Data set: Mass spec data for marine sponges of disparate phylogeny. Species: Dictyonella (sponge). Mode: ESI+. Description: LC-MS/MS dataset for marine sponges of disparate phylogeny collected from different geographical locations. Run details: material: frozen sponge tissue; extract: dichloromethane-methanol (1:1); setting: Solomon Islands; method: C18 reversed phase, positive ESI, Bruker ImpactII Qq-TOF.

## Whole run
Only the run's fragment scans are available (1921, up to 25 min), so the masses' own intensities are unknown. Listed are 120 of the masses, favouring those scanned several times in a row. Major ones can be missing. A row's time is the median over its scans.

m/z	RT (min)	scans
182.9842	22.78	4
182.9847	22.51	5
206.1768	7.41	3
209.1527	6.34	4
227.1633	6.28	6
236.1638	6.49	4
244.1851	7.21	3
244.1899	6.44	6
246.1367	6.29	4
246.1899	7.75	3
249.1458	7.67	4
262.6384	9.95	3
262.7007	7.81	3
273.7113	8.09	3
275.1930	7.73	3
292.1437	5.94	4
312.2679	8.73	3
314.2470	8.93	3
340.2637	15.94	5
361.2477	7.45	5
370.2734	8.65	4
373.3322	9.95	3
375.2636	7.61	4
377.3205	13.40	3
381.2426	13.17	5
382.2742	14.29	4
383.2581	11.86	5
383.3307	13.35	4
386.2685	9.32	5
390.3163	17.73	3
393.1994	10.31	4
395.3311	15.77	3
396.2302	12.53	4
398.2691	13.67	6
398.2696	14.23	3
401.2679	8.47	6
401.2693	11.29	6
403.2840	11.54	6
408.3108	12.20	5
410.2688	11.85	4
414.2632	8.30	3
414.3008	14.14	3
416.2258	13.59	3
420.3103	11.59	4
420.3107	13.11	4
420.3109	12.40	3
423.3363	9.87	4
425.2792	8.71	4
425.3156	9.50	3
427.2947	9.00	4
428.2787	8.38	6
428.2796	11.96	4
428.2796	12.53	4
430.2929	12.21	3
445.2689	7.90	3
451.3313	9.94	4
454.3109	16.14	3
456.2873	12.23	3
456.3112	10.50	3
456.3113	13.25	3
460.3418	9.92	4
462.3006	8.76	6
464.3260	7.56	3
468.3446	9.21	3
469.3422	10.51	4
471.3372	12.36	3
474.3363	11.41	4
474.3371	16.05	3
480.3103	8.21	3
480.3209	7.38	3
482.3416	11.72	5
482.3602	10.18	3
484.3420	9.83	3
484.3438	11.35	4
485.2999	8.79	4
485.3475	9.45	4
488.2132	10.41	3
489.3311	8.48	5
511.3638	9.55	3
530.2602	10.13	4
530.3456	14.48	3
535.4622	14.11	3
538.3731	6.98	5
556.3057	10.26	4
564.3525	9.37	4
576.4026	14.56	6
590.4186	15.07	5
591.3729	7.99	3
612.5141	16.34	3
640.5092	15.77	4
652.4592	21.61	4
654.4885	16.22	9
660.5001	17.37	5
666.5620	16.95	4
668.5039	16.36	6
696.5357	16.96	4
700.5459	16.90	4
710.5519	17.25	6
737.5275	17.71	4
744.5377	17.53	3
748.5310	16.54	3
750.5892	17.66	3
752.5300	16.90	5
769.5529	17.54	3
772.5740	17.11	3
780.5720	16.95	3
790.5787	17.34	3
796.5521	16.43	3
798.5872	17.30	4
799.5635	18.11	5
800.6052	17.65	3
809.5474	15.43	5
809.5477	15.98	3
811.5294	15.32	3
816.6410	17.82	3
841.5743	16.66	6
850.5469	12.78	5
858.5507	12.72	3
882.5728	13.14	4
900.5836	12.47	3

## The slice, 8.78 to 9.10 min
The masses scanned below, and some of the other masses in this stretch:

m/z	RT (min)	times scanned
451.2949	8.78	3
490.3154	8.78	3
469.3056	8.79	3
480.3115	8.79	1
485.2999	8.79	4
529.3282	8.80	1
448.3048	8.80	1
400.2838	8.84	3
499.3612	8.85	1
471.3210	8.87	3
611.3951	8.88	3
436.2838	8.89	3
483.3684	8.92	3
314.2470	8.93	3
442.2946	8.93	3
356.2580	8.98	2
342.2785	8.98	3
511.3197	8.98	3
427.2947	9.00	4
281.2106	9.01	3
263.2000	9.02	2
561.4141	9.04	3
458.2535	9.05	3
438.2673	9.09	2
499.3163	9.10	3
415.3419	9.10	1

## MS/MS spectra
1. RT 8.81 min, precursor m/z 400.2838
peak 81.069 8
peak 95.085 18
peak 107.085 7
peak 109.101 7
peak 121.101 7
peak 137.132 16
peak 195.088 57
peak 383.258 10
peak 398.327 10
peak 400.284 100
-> Best ion formula, uncertain: C25H38NO3+. (p = 0.79).
Assigned peaks:
- 400.284: C25H38NO3+ (precursor)
- 383.258: C25H35O3+ (NH3 lost)
- 109.101: C8H13+
- 107.085: C8H11+
- 95.085: C7H11+
- 81.069: C6H9+

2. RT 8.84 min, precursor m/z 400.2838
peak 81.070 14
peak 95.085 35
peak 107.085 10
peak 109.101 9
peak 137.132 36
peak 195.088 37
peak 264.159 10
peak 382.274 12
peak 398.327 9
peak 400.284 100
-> Best ion formula, uncertain: C25H38NO3+. (p = 0.79).
Assigned peaks:
- 400.284: C25H38NO3+ (precursor)
- 382.274: C25H36NO2+ (H2O lost)
- 264.159: C15H22NO3+
- 109.101: C8H13+
- 107.085: C8H11+
- 95.085: C7H11+
- 81.070: C6H9+

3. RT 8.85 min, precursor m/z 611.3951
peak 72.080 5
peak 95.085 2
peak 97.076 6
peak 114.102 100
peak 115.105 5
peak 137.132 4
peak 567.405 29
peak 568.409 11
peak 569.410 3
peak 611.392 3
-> Losses from the precursor: CO2 to 567.405. Fragments with one fitting formula: 97.076 C5H9N2+, 72.080 C4H10N+.

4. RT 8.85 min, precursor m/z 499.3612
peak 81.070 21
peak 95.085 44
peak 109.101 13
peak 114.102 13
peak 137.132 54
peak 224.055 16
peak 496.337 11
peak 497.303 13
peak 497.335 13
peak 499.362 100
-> Fragments with one fitting formula: 95.085 C7H11+, 81.070 C6H9+.

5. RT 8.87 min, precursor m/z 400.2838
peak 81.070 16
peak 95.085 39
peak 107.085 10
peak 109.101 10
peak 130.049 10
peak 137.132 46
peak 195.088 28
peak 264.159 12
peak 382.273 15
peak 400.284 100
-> Best ion formula, uncertain: C25H38NO3+. (p = 0.79).
Assigned peaks:
- 400.284: C25H38NO3+ (precursor)
- 382.273: C25H36NO2+ (H2O lost)
- 264.159: C15H22NO3+
- 130.049: C5H8NO3+
- 109.101: C8H13+
- 107.085: C8H11+
- 95.085: C7H11+
- 81.070: C6H9+

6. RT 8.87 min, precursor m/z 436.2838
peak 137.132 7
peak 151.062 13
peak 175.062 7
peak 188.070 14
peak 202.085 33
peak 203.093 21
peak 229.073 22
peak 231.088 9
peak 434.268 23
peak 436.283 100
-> Ranked ion formulas (unconfirmed): C21H43NO6P+, score 0.17.

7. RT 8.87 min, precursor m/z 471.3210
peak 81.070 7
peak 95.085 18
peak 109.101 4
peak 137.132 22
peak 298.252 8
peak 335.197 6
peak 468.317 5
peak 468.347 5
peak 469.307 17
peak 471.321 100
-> Ranked ion formulas (unconfirmed): C28H43N2O4+, score 0.13. Fragments with one fitting formula: 95.085 C7H11+, 81.070 C6H9+.

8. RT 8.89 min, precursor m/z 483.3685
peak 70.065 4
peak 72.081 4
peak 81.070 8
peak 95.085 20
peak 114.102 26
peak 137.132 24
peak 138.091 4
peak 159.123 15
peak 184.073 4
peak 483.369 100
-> Ranked ion formulas (unconfirmed): C29H47N4O2+, score 0.23. Fragments with one fitting formula: 95.085 C7H11+, 81.070 C6H9+, 72.081 C4H10N+, 70.065 C4H8N+.

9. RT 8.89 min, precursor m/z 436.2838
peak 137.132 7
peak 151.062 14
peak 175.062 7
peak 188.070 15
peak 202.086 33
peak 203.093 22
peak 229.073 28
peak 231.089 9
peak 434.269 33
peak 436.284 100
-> Ranked ion formulas (unconfirmed): C21H43NO6P+, score 0.24.

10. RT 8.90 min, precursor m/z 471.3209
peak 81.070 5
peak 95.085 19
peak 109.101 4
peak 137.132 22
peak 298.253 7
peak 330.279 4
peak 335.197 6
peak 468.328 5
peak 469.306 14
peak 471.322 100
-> Ranked ion formulas (unconfirmed): C28H43N2O4+, score 0.22. Fragments with one fitting formula: 109.101 C8H13+, 95.085 C7H11+, 81.070 C6H9+.

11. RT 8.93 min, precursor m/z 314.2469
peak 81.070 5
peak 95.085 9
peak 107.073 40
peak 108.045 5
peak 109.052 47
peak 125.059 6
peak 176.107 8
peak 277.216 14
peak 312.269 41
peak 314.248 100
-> Fragments with one fitting formula: 95.085 C7H11+, 81.070 C6H9+.

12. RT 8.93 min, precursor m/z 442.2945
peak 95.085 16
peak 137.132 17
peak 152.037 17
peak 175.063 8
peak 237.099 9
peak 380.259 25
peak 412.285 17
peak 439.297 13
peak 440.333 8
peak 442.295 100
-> Losses from the precursor: CH2O to 412.285. Fragments with one fitting formula: 95.085 C7H11+.

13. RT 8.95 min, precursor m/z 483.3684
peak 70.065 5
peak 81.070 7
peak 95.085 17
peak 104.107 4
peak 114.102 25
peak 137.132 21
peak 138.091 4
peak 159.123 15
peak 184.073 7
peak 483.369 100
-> Ranked ion formulas (unconfirmed): C29H47N4O2+, score 0.24. Fragments with one fitting formula: 104.107 C5H14NO+, 95.085 C7H11+, 81.070 C6H9+, 70.065 C4H8N+.

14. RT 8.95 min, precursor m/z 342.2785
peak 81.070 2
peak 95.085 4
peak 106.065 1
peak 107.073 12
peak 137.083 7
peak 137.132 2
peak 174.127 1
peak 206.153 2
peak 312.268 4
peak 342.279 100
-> Ranked ion formulas (unconfirmed): C23H36NO+, score 0.69. The first would be C23H35NO as [M+H]+. If C23H36NO+: assigned product ions: 312.268 C22H34N+, 206.153 C13H20NO+, 174.127 C12H16N+, 106.065 C7H8N+, 95.085 C7H11+, 81.070 C6H9+. Losses from the precursor: CH2O to 312.268.

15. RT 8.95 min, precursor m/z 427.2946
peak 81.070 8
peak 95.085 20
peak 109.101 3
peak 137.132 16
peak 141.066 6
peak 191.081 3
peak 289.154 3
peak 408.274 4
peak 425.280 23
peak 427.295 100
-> Best ion formula, uncertain: C26H39N2O3+. (p = 0.65).
Assigned peaks:
- 427.295: C26H39N2O3+ (precursor)
- 289.154: C16H21N2O3+
- 191.081: C10H11N2O2+
- 141.066: C6H9N2O2+
- 109.101: C8H13+
- 95.085: C7H11+
- 81.070: C6H9+

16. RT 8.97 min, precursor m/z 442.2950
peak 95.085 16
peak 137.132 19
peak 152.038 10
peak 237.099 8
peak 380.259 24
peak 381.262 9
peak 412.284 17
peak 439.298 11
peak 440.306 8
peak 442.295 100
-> Losses from the precursor: CH2O to 412.284. Fragments with one fitting formula: 95.085 C7H11+.

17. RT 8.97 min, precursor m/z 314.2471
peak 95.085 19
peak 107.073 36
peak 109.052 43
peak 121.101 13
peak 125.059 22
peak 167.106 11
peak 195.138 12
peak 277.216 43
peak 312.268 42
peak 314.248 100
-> Fragments with one fitting formula: 95.085 C7H11+.

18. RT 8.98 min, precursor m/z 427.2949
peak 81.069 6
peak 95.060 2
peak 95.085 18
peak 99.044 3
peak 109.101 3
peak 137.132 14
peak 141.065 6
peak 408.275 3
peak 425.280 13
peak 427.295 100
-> Best ion formula, uncertain: C26H39N2O3+. (p = 0.65).
Assigned peaks:
- 427.295: C26H39N2O3+ (precursor)
- 141.065: C6H9N2O2+
- 109.101: C8H13+
- 99.044: C5H7O2+
- 95.085: C7H11+
- 95.060: C5H7N2+
- 81.069: C6H9+

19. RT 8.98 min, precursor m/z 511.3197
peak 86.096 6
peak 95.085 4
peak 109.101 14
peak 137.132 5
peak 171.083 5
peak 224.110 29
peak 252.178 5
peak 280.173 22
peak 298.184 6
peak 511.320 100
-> Ranked ion formulas (unconfirmed): C27H47N2O5S+, score 0.30. Fragments with one fitting formula: 109.101 C8H13+, 95.085 C7H11+, 86.096 C5H12N+.

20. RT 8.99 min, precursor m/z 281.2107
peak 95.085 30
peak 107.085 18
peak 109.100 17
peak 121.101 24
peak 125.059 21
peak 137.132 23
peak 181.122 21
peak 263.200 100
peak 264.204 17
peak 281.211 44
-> Composition C17H29O3+; not identified further. (p = 1.00).
Assigned peaks:
- 281.211: C17H29O3+ (precursor)
- 263.200: C17H27O2+ (H2O lost)
- 181.122: C11H17O2+
- 125.059: C7H9O2+
- 109.100: C8H13+
- 107.085: C8H11+
- 95.085: C7H11+

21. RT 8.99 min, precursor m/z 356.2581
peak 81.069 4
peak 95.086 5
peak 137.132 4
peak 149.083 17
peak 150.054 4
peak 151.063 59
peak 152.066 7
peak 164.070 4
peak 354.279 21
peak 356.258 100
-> C23H34NO2+; most likely C23H33NO2 as [M+H]+. No structure assigned. (p = 0.80).
Assigned peaks:
- 356.258: C23H34NO2+ (precursor)
- 164.070: C9H10NO2+
- 150.054: C8H8NO2+
- 95.086: C7H11+
- 81.069: C6H9+

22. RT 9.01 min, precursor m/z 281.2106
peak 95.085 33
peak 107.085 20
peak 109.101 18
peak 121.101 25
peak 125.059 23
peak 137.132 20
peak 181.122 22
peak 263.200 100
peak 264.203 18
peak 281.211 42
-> Composition C17H29O3+; not identified further. (p = 1.00).
Assigned peaks:
- 281.211: C17H29O3+ (precursor)
- 263.200: C17H27O2+ (H2O lost)
- 181.122: C11H17O2+
- 125.059: C7H9O2+
- 109.101: C8H13+
- 107.085: C8H11+
- 95.085: C7H11+

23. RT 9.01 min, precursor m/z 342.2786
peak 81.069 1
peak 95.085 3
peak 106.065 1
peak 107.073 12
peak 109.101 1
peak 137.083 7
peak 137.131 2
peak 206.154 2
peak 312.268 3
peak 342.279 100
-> Ranked ion formulas (unconfirmed): C23H36NO+, score 0.77. The first would be C23H35NO as [M+H]+. If C23H36NO+: peaks explained: 312.268 C22H34N+, 206.154 C13H20NO+, 109.101 C8H13+, 106.065 C7H8N+, 95.085 C7H11+, 81.069 C6H9+. Losses from the precursor: CH2O to 312.268.

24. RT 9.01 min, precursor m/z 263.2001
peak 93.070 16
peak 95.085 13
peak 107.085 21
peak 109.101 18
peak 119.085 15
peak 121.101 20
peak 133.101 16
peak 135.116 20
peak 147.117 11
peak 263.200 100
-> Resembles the [M+H-H2O]+ spectrum of FA 18:3;O (m/z 277.2162); the precursor differs by -CH2. (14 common, 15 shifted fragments) Ion formula C17H27O2+. The link is tentative.
Assigned peaks:
- 263.200: C17H27O2+ (precursor)
- 147.117: C11H15+
- 135.116: C10H15+
- 133.101: C10H13+
- 119.085: C9H11+
- 109.101: C8H13+
- 107.085: C8H11+
- 95.085: C7H11+
- 93.070: C7H9+

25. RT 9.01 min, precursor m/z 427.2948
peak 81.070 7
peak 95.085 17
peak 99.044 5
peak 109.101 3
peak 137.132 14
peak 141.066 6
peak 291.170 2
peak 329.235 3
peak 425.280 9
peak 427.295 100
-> Best ion formula, uncertain: C26H39N2O3+. (p = 0.65).
Assigned peaks:
- 427.295: C26H39N2O3+ (precursor)
- 291.170: C16H23N2O3+
- 141.066: C6H9N2O2+
- 109.101: C8H13+
- 99.044: C5H7O2+
- 95.085: C7H11+
- 81.070: C6H9+

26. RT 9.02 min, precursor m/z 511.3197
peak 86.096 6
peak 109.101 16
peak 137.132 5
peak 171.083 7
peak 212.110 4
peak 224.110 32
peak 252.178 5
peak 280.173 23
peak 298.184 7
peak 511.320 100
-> Ranked ion formulas (unconfirmed): C27H47N2O5S+, score 0.43. Fragments with one fitting formula: 109.101 C8H13+, 86.096 C5H12N+.

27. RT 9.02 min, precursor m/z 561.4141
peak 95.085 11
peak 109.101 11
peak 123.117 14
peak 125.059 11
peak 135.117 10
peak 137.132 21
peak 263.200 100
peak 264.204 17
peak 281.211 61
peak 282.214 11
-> Composition C34H57O6+; not identified further. (p = 0.99).
Assigned peaks:
- 281.211: C17H29O3+
- 263.200: C17H27O2+
- 135.117: C10H15+
- 125.059: C7H9O2+
- 109.101: C8H13+
- 95.085: C7H11+

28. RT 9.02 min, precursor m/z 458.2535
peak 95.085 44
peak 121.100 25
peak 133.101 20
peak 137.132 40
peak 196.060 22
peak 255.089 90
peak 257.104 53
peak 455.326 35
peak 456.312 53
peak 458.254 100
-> Best ion formula, uncertain: C26H36NO6+. (p = 0.65).
Assigned peaks:
- 458.254: C26H36NO6+ (precursor)
- 196.060: C9H10NO4+
- 133.101: C10H13+
- 95.085: C7H11+

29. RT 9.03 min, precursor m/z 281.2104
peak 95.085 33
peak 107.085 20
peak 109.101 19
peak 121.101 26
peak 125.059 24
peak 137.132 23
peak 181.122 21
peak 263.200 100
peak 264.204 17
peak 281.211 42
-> Composition C17H29O3+; not identified further. (p = 1.00).
Assigned peaks:
- 281.211: C17H29O3+ (precursor)
- 263.200: C17H27O2+ (H2O lost)
- 181.122: C11H17O2+
- 125.059: C7H9O2+
- 109.101: C8H13+
- 107.085: C8H11+
- 95.085: C7H11+

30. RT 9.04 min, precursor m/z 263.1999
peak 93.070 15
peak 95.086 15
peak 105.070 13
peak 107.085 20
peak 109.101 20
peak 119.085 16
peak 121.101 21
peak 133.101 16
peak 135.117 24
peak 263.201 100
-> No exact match. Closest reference: FA 18:3;O ([M+H-H2O]+ 277.2162), shifted by -14.0157 (-CH2). 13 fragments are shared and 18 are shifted. That gives C17H27O2+. Treat the relationship as a lead only.
Assigned peaks:
- 263.201: C17H27O2+ (precursor)
- 135.117: C10H15+
- 133.101: C10H13+
- 119.085: C9H11+
- 109.101: C8H13+
- 107.085: C8H11+
- 105.070: C8H9+
- 95.086: C7H11+
- 93.070: C7H9+

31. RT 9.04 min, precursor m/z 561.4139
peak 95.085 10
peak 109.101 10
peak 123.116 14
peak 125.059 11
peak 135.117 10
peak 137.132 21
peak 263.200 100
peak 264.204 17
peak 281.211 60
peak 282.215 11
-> Composition C34H57O6+; not identified further. (p = 0.99).
Assigned peaks:
- 281.211: C17H29O3+
- 263.200: C17H27O2+
- 135.117: C10H15+
- 125.059: C7H9O2+
- 109.101: C8H13+
- 95.085: C7H11+

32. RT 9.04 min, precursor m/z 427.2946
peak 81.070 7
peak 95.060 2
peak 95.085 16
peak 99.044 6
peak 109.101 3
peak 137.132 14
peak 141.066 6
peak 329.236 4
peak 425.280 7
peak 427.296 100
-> Best ion formula, uncertain: C26H39N2O3+. (p = 0.65).
Assigned peaks:
- 427.296: C26H39N2O3+ (precursor)
- 141.066: C6H9N2O2+
- 109.101: C8H13+
- 99.044: C5H7O2+
- 95.085: C7H11+
- 95.060: C5H7N2+
- 81.070: C6H9+

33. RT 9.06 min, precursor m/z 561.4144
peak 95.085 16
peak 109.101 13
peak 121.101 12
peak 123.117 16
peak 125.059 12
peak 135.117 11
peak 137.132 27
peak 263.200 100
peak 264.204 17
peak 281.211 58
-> Composition C34H57O6+; not identified further. (p = 0.99).
Assigned peaks:
- 281.211: C17H29O3+
- 263.200: C17H27O2+
- 135.117: C10H15+
- 125.059: C7H9O2+
- 109.101: C8H13+
- 95.085: C7H11+

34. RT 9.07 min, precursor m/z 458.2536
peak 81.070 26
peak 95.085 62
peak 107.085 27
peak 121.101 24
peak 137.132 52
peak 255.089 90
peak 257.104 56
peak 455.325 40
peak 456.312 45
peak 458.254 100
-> Best ion formula, uncertain: C26H36NO6+. (p = 0.65).
Assigned peaks:
- 458.254: C26H36NO6+ (precursor)
- 107.085: C8H11+
- 95.085: C7H11+
- 81.070: C6H9+

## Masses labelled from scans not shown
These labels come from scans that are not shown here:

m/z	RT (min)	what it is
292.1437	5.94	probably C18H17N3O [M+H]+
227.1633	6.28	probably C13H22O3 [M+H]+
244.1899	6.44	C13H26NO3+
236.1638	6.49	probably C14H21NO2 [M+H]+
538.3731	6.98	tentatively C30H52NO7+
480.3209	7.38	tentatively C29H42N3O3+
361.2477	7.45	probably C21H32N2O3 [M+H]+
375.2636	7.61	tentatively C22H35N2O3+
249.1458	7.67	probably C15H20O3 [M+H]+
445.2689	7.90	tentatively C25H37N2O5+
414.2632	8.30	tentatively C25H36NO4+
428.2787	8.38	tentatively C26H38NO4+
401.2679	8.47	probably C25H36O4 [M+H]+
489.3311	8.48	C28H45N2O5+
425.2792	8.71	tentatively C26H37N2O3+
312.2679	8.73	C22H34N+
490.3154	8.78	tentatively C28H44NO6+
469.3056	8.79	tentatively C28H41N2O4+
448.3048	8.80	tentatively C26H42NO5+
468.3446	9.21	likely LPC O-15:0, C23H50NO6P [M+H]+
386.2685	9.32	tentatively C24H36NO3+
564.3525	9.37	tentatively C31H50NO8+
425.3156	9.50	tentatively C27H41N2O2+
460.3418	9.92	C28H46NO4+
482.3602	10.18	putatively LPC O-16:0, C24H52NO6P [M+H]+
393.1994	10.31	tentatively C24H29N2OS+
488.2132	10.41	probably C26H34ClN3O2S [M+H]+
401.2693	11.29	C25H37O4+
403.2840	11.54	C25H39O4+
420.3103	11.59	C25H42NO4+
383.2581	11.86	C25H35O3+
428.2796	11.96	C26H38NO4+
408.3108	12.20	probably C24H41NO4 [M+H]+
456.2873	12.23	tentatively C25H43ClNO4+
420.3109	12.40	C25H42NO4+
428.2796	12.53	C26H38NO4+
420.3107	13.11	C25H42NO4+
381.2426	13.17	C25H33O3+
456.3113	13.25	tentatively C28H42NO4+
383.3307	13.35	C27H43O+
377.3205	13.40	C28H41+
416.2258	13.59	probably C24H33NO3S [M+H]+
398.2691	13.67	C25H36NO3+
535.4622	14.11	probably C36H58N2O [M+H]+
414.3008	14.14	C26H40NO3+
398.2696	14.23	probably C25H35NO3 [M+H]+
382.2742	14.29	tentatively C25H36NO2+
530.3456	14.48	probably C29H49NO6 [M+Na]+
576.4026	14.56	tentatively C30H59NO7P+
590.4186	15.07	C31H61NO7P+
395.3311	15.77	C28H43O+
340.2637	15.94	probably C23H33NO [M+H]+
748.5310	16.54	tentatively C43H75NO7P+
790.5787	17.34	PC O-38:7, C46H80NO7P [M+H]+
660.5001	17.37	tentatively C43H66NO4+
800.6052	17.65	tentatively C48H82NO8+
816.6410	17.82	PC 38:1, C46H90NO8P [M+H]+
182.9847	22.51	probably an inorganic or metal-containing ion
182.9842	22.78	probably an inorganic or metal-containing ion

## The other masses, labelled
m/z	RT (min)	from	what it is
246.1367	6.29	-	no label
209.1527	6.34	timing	probably [M+H-H2O]+ of the molecule that gives 227.1633 (C13H22O3)
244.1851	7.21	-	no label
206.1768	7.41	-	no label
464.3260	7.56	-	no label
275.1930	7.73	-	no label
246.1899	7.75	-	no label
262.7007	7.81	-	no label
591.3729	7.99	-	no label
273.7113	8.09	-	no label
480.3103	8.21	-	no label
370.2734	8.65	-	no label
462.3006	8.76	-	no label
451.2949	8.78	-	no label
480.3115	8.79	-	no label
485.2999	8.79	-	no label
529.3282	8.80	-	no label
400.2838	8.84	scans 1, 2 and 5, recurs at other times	tentatively C25H38NO3+ (perhaps background, or a peak's tail)
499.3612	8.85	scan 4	no label
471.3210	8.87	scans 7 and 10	no label
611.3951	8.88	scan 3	no label
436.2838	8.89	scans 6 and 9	no label
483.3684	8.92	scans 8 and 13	no label
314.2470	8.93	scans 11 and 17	no label
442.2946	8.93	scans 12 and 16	no label
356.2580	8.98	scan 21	probably C23H33NO2 [M+H]+
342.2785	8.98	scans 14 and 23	no label
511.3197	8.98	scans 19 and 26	no label
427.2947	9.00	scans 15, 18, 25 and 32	tentatively C26H39N2O3+
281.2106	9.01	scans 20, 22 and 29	C17H29O3+
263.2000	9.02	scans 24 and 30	C17H27O2+
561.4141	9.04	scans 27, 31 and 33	C34H57O6+
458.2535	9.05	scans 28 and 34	tentatively C26H36NO6+
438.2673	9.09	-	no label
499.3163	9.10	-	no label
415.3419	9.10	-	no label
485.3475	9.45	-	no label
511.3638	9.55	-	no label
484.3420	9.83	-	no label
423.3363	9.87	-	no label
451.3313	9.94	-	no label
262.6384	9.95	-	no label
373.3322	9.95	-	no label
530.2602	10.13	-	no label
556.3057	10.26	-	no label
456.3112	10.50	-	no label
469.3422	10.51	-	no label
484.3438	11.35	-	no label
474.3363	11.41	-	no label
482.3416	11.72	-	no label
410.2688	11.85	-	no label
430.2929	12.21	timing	probably [M+Na]+ of the molecule that gives 408.3108 (C24H41NO4)
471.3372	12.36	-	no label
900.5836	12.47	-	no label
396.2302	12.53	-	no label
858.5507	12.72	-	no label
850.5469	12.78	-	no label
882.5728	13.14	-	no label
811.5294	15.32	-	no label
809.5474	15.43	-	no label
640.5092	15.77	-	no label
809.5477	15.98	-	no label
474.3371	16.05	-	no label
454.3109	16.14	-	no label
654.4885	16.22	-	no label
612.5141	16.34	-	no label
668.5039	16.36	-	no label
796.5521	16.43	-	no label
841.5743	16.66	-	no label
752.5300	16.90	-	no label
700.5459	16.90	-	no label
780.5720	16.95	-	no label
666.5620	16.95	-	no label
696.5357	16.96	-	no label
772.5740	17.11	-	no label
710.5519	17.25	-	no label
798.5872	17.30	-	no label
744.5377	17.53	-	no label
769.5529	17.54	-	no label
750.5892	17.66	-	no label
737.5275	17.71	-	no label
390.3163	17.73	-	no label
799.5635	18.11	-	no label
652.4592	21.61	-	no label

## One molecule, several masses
- At 6.28 min, 2 masses probably come from one molecule, C13H22O3: 227.1633 [M+H]+ and 209.1527 [M+H-H2O]+.
- At 12.20 min, 2 masses probably come from one molecule, C24H41NO4: 408.3108 [M+H]+ and 430.2929 [M+Na]+.